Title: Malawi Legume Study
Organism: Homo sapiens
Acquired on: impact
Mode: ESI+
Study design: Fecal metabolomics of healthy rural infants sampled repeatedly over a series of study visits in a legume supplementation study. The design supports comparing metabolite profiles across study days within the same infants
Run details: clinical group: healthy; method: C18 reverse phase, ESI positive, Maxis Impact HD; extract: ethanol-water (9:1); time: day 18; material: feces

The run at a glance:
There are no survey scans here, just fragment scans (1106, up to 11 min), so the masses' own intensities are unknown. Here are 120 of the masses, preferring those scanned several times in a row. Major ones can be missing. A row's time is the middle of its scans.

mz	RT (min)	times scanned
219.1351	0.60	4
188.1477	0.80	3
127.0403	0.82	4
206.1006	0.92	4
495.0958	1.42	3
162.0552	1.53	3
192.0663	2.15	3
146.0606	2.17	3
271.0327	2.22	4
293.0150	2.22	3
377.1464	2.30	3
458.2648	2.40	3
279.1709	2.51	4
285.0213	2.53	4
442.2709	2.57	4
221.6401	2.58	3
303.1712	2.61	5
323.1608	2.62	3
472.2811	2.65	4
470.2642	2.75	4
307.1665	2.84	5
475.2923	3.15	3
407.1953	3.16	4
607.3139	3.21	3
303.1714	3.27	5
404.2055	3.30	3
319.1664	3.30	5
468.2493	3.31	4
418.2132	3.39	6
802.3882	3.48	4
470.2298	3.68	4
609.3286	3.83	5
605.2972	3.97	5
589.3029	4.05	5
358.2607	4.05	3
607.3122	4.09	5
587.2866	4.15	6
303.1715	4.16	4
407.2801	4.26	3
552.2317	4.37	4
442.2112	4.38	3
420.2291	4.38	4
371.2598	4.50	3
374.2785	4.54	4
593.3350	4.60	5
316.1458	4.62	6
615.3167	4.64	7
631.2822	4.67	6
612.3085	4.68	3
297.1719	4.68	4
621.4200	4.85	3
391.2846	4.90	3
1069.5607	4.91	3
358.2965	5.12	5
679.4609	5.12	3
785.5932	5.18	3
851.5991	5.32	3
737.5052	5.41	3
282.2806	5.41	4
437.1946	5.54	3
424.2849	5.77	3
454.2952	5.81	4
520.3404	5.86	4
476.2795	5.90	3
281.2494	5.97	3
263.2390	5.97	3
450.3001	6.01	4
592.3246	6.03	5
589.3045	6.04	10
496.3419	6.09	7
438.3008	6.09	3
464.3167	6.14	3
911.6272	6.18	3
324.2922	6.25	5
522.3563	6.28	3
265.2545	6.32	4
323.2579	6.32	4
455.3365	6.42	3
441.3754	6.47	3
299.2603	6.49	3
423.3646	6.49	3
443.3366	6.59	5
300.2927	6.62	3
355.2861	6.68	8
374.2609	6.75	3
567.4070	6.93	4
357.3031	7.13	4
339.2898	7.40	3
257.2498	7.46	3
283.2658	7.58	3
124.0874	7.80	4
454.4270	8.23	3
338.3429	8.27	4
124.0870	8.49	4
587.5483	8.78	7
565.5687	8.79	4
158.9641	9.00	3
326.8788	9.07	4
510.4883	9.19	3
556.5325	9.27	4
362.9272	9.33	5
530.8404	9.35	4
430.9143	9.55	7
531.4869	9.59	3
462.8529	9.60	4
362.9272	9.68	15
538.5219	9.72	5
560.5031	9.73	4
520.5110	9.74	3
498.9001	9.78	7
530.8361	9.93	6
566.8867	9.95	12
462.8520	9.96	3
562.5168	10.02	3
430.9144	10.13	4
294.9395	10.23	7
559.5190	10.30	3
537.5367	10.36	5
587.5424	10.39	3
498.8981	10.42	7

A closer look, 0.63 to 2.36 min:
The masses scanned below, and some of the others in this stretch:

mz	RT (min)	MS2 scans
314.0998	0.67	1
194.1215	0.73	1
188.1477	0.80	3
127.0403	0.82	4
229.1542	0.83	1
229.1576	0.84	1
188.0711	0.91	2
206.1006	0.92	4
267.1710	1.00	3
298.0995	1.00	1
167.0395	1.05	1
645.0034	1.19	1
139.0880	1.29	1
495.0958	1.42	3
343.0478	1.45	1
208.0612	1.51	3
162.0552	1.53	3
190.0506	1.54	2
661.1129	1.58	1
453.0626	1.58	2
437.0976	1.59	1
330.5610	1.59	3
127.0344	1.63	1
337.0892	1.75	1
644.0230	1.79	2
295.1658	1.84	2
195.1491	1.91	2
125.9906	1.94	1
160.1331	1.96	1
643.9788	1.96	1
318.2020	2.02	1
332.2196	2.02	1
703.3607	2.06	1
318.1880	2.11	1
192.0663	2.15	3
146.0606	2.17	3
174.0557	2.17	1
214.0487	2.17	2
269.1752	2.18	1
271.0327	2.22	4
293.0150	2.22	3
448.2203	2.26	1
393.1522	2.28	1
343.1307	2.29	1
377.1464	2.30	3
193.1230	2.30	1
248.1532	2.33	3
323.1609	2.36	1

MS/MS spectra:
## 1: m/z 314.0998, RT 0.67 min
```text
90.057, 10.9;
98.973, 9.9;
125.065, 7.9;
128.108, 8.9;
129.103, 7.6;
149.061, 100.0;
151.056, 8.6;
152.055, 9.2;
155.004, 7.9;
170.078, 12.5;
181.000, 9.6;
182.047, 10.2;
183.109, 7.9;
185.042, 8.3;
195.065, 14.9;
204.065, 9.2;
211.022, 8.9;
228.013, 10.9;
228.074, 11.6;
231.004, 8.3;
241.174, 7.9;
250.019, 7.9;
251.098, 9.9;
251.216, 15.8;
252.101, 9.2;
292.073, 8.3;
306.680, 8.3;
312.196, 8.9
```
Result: Fragments with one fitting formula: 129.103 C6H13N2O+, 128.108 C7H14NO+. No confident formula. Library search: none.

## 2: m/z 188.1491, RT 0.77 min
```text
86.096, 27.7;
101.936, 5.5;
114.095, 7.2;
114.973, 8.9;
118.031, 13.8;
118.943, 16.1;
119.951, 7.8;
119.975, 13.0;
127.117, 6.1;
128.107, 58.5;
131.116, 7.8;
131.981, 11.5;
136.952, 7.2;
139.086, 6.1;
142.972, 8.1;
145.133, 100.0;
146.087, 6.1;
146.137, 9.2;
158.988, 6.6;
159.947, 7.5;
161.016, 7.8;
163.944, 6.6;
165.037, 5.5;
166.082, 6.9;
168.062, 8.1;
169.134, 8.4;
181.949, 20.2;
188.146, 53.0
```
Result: No confident formula. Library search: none.

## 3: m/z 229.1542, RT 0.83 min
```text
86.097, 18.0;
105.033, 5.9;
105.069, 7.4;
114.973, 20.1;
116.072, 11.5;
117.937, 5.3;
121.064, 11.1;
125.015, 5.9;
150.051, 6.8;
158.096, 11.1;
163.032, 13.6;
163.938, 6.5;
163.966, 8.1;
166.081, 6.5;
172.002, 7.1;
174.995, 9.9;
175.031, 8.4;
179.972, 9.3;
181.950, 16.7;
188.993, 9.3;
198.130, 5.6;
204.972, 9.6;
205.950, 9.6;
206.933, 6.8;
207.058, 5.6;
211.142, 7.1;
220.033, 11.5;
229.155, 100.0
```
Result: Composition C11H21N2O3+; not identified further. This scan alone may not settle the call.

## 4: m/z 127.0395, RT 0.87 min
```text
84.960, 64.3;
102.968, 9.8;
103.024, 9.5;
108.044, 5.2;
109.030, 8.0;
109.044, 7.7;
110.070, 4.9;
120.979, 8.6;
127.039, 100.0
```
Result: Ion formula probably C6H7O3+. This scan alone may not settle the call.

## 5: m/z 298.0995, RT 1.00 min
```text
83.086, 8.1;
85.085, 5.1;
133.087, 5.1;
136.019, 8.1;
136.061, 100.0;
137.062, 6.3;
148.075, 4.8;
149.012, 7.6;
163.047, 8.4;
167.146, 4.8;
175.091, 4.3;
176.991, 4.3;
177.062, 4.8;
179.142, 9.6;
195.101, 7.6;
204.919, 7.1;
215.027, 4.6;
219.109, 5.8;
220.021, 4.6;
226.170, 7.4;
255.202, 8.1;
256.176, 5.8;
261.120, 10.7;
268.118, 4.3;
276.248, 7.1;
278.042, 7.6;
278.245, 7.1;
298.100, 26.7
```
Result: [M+H]+ of C11H15N5O3S; best candidate, uncertain: 5'-methylthioadenosine, CSCC1OC(n2cnc3c(N)ncnc32)C(O)C1O. This scan alone may not settle the call.
Candidates for C11H15N5O3S [M+H]+, with the chance of each:
51% 5'-methylthioadenosine, CSCC1OC(n2cnc3c(N)ncnc32)C(O)C1O
11% CSC1C(O)C(CO)OC1n1cnc2c(N)ncnc21
4% CC1(n2cnc3c(N)ncnc32)OC(CO)C(O)C1S
34% something else
Fragment ions:
m/z 298.100 C11H16N5O3S+ precursor
m/z 148.075 C9H10NO+
m/z 136.061 C5H6N5+
m/z 83.086 C6H11+

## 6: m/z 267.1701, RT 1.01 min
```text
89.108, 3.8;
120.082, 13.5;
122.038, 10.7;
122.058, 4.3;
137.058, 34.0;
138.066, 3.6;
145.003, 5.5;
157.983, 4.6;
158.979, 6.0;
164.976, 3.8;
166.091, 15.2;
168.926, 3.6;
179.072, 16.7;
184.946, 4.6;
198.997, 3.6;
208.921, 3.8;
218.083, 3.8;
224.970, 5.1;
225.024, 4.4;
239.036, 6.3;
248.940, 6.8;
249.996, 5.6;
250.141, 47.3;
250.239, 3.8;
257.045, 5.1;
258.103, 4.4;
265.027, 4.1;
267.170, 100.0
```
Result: Ion formula probably C14H23N2O3+. This scan alone may not settle the call.

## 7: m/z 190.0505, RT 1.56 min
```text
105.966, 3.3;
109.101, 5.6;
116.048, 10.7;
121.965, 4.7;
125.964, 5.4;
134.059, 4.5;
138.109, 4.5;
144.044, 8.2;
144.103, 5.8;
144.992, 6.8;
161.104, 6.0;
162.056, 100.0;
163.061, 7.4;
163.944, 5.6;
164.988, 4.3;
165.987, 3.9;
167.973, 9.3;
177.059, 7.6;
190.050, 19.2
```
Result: [M+H]+ of C10H7NO3; best candidate, uncertain: Kynurenic acid, O=C(O)c1cc(=O)c2ccccc2[nH]1. This scan alone may not settle the call.
Candidates for C10H7NO3 [M+H]+, with the chance of each:
51% Kynurenic acid, O=C(O)c1cc(=O)c2ccccc2[nH]1
5% 8-hydroxy-2-quinolinecarboxylic acid, O=C(O)c1ccc2cccc(O)c2n1
44% something else
Fragment ions:
m/z 190.050 C10H8NO3+ precursor
m/z 162.056 C9H8NO2+
m/z 144.044 C9H6NO+
m/z 134.059 C8H8NO+

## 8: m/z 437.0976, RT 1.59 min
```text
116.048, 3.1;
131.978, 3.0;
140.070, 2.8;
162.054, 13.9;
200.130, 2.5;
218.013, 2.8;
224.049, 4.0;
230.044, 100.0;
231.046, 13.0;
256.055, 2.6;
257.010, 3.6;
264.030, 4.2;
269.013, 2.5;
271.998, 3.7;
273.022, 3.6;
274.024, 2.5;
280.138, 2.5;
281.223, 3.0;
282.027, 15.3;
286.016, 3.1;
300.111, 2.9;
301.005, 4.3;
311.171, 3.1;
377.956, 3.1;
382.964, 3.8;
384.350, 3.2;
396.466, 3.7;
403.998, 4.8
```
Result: Ion formula probably C20H18N2NaO8+. This scan alone may not settle the call.
Fragment ions:
m/z 301.005 C11H6N2NaO7+
m/z 162.054 C9H8NO2+

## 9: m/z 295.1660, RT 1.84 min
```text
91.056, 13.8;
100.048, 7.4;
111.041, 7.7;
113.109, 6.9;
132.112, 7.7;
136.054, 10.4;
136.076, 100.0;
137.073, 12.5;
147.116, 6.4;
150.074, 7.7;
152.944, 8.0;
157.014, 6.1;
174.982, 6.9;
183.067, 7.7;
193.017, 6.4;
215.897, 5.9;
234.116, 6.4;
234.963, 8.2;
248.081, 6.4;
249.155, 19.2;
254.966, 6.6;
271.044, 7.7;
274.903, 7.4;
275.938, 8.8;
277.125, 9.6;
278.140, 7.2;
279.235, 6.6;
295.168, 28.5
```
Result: Tentatively H-Tyr-Leu-OH, CC(C)CC(NC(=O)C(N)Cc1ccc(O)cc1)C(=O)O or a related isomer (C15H22N2O4, [M+H]+).
Fragment ions:
m/z 295.168 C15H23N2O4+ precursor
m/z 278.140 C15H20NO4+
m/z 183.067 C9H11O4+
m/z 147.116 C11H15+
m/z 136.076 C8H10NO+

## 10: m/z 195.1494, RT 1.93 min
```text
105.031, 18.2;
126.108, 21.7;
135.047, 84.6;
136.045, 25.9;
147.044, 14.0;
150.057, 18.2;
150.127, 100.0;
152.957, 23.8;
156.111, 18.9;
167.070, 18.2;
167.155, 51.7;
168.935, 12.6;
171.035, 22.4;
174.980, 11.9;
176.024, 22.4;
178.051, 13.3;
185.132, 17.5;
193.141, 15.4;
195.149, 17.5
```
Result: Ion formula probably C11H19N2O+.

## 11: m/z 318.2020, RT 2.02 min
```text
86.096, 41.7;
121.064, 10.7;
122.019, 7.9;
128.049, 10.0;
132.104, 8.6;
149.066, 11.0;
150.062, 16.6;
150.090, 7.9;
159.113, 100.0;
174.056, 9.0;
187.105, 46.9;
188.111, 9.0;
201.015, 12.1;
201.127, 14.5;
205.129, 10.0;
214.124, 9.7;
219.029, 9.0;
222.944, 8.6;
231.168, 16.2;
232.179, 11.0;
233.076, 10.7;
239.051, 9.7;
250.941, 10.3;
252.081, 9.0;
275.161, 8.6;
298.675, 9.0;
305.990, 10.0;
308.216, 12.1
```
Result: Ion C14H28N3O5+, likely [M+H]+ of C14H27N3O5; structure open. This scan alone may not settle the call.
Candidates for C14H27N3O5 [M+H]+, with the chance of each:
14% Ser-Val-Leu, CC(C)CC(NC(=O)C(NC(=O)C(N)CO)C(C)C)C(=O)O
3% Ser-Val-Ile, CCC(C)C(NC(=O)C(NC(=O)C(N)CO)C(C)C)C(=O)O
83% something else
Fragment ions:
m/z 275.161 C12H23N2O5+
m/z 174.056 C10H8NO2+
m/z 159.113 C7H15N2O2+
m/z 128.049 C9H6N+
m/z 86.096 C5H12N+

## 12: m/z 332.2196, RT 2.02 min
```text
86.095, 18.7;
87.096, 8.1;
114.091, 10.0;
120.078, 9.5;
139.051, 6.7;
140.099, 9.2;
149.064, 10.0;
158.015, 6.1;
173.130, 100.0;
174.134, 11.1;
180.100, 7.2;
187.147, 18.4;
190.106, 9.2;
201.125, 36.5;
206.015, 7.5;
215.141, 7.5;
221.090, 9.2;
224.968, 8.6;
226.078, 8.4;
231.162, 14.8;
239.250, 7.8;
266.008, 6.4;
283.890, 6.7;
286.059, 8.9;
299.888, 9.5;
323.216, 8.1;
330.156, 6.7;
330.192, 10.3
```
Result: Ion formula probably C15H30N3O5+.

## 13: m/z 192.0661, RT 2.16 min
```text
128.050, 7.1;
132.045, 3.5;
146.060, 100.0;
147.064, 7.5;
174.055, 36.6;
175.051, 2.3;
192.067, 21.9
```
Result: Likely (2-oxo-2,3-dihydro-1H-indol-3-yl)acetic acid, O=C(O)CC1C(O)=Nc2ccccc21 (C10H9NO3, [M+H]+).
Candidates for C10H9NO3 [M+H]+, with the chance of each:
78% (2-oxo-2,3-dihydro-1H-indol-3-yl)acetic acid, O=C(O)CC1C(O)=Nc2ccccc21
3% 4-hydroxy-1,2-dihydroquinoline-2-carboxylic acid, O=C(O)C1C=C(O)c2ccccc2N1
19% something else
Fragment ions:
m/z 192.067 C10H10NO3+ precursor
m/z 174.055 C10H8NO2+
m/z 146.060 C9H8NO+
m/z 128.050 C9H6N+

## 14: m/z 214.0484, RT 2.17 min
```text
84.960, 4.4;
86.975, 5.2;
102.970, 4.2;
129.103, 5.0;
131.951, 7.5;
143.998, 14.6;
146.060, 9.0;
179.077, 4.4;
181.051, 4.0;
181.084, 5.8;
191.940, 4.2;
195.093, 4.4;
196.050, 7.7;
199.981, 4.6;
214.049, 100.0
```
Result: Comes out with scan 13, and together they fit one molecule, C10H9NO3, as [M+H]+ there and [M+Na]+ here. That would make the ion C10H9NNaO3+.

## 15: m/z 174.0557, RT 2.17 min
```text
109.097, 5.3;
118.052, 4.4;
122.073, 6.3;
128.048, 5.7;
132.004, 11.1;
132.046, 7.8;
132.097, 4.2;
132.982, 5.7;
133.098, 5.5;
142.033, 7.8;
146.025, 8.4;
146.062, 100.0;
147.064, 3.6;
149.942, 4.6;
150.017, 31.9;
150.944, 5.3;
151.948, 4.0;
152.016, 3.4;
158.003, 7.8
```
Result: Appears at about the same time as scan 13, and the two masses fit one molecule, C10H9NO3, as [M+H]+ there and [M+H-H2O]+ here. So this ion is probably C10H8NO2+.

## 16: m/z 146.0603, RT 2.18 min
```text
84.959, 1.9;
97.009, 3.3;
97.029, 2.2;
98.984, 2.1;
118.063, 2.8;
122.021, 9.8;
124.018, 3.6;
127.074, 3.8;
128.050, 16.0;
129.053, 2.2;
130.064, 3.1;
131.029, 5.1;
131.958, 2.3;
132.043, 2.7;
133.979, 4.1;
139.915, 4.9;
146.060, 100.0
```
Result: Composition C9H8NO+; not identified further. May be an in-source fragment.

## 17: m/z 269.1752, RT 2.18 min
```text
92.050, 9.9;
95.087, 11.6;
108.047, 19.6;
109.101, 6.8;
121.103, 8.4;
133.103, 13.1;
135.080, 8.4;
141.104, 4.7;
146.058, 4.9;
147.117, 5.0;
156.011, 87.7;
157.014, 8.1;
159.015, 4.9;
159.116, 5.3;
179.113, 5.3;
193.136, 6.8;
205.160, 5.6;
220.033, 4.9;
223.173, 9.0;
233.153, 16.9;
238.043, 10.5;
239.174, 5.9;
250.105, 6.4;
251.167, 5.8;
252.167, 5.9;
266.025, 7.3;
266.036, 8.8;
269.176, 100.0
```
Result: Ion formula probably C15H25O4+. Much of the strong signal is not assigned to this ion.

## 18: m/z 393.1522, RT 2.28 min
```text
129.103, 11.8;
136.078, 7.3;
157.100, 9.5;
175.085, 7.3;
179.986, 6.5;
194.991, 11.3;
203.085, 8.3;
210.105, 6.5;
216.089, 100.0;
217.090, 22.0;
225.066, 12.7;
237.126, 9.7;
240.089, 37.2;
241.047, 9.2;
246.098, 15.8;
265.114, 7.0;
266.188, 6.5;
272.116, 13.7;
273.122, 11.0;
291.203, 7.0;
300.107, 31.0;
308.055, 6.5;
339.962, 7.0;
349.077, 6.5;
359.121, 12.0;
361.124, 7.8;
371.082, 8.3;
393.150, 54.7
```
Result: Ion formula probably C16H21N6O6+. This scan alone may not settle the call.
Candidates for C16H20N6O6 [M+H]+, with the chance of each:
31% COC(=O)NC(C(=O)OC)C(O)Cc1c(C)nc2n(C)c3nc[nH]c3c(=O)n12
69% something else
Fragment ions:
m/z 393.150 C16H21N6O6+ precursor
m/z 361.124 C15H17N6O5+
m/z 265.114 C8H17N4O6+
m/z 241.047 C9H9N2O6+
m/z 225.066 C13H9N2O2+
m/z 157.100 C12H13+
m/z 129.103 C6H13N2O+

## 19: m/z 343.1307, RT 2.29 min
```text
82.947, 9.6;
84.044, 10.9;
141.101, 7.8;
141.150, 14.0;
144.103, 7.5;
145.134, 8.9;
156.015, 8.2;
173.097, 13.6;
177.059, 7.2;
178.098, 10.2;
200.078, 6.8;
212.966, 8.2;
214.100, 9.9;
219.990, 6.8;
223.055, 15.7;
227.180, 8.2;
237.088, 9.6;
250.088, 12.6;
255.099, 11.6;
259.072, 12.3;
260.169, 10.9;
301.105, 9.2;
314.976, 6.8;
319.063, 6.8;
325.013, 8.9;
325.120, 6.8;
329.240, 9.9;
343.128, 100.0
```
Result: Ion formula probably C18H19N2O5+. This scan alone may not settle the call.

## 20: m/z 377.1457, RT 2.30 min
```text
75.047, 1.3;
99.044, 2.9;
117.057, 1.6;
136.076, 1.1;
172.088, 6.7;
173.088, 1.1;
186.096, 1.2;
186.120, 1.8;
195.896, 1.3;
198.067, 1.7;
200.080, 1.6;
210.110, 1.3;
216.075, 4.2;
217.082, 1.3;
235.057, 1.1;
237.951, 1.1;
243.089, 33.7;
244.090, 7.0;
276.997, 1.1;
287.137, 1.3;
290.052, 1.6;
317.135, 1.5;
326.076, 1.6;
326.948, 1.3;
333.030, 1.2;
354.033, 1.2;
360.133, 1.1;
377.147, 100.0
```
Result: Likely Riboflavin, Cc1cc2nc3c(=O)[nH]c(=O)nc-3n(CC(O)C(O)C(O)CO)c2cc1C (C17H20N4O6, [M+H]+). Class: Pteridines and derivatives.
Candidates for C17H20N4O6 [M+H]+, with the chance of each:
89% Riboflavin, Cc1cc2nc3c(=O)[nH]c(=O)nc-3n(CC(O)C(O)C(O)CO)c2cc1C
11% something else
Fragment ions:
m/z 377.147 C17H21N4O6+ precursor
m/z 243.089 C12H11N4O2+
m/z 216.075 C11H10N3O2+
m/z 200.080 C11H10N3O+
m/z 198.067 C11H8N3O+
m/z 99.044 C5H7O2+

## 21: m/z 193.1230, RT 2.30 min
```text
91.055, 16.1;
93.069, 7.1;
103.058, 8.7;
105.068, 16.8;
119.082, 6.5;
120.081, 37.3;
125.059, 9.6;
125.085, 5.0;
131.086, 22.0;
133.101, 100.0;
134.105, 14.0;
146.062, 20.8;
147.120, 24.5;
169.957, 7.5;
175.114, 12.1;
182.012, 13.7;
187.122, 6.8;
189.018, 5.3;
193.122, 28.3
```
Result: Precursor loses C2H4O2 to 133.101. Fragments with one fitting formula: 131.086 C10H11+, 120.081 C8H10N+, 91.055 C7H7+. Commonly read as 120.081 (phenylalanine immonium), 91.055 (benzyl or tropylium), though other structures fit. No confident formula. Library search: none.

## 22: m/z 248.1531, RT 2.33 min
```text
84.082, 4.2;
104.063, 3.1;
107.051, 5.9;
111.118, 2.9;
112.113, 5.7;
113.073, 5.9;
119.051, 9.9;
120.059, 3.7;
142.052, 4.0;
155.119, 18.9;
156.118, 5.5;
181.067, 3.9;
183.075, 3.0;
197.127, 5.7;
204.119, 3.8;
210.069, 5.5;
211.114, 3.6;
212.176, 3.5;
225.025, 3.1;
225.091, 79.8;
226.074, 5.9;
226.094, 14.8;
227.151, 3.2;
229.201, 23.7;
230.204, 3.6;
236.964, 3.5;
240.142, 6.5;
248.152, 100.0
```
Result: Fragments with one fitting formula: 155.119 C8H15N2O+, 112.113 C7H14N+, 84.082 C5H10N+. No confident formula. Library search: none.

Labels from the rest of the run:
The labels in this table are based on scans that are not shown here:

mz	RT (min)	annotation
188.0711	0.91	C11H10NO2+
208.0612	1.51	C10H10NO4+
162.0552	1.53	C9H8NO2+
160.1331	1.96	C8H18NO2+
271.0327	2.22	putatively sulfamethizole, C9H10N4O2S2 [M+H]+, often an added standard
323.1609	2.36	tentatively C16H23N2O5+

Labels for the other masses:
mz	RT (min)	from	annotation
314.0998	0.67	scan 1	not assigned
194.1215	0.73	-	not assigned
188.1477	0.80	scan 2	not assigned
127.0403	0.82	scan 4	tentatively C6H7O3+
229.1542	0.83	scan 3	probably C11H21N2O3+
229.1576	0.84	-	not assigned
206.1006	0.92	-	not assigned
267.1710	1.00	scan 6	tentatively C14H23N2O3+
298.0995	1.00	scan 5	tentatively 5'-methylthioadenosine, C11H15N5O3S [M+H]+
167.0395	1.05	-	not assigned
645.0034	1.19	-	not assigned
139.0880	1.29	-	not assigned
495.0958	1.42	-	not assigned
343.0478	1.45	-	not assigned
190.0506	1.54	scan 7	tentatively Kynurenic acid, C10H7NO3 [M+H]+
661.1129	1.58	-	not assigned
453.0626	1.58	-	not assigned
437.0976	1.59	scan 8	tentatively C20H18N2NaO8+
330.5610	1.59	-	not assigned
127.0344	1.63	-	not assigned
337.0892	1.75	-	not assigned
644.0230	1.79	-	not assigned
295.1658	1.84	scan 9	tentatively H-Tyr-Leu-OH or an isomer, C15H22N2O4 [M+H]+
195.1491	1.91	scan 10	tentatively C11H19N2O+
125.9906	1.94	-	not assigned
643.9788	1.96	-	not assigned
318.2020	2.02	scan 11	probably C14H27N3O5 [M+H]+
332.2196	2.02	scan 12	tentatively C15H30N3O5+
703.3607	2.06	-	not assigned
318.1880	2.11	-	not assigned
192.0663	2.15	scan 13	likely (2-oxo-2,3-dihydro-1H-indol-3-yl)acetic acid, C10H9NO3 [M+H]+
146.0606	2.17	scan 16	probably C9H8NO+
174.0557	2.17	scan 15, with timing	probably [M+H-H2O]+ of the molecule that gives 192.0663 (likely (2-oxo-2,3-dihydro-1H-indol-3-yl)acetic acid)
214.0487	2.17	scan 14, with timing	probably [M+Na]+ of the molecule that gives 192.0663 (likely (2-oxo-2,3-dihydro-1H-indol-3-yl)acetic acid)
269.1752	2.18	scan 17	tentatively C15H25O4+ (the spectrum may be mixed)
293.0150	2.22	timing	probably [M+Na]+ of the molecule that gives 271.0327 (putatively sulfamethizole), often an added standard
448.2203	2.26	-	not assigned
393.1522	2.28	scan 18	tentatively C16H21N6O6+
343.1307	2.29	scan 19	tentatively C18H19N2O5+
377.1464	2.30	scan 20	likely Riboflavin, C17H20N4O6 [M+H]+
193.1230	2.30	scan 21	not assigned
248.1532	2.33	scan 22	not assigned

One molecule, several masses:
- At 2.15 min, 3 masses probably come from one molecule, likely (2-oxo-2,3-dihydro-1H-indol-3-yl)acetic acid (C10H9NO3): 192.0663 [M+H]+, 214.0487 [M+Na]+ and 174.0557 [M+H-H2O]+.
- At 2.22 min, 2 masses probably come from one molecule, putatively sulfamethizole (C9H10N4O2S2), often an added standard: 271.0327 [M+H]+ and 293.0150 [M+Na]+.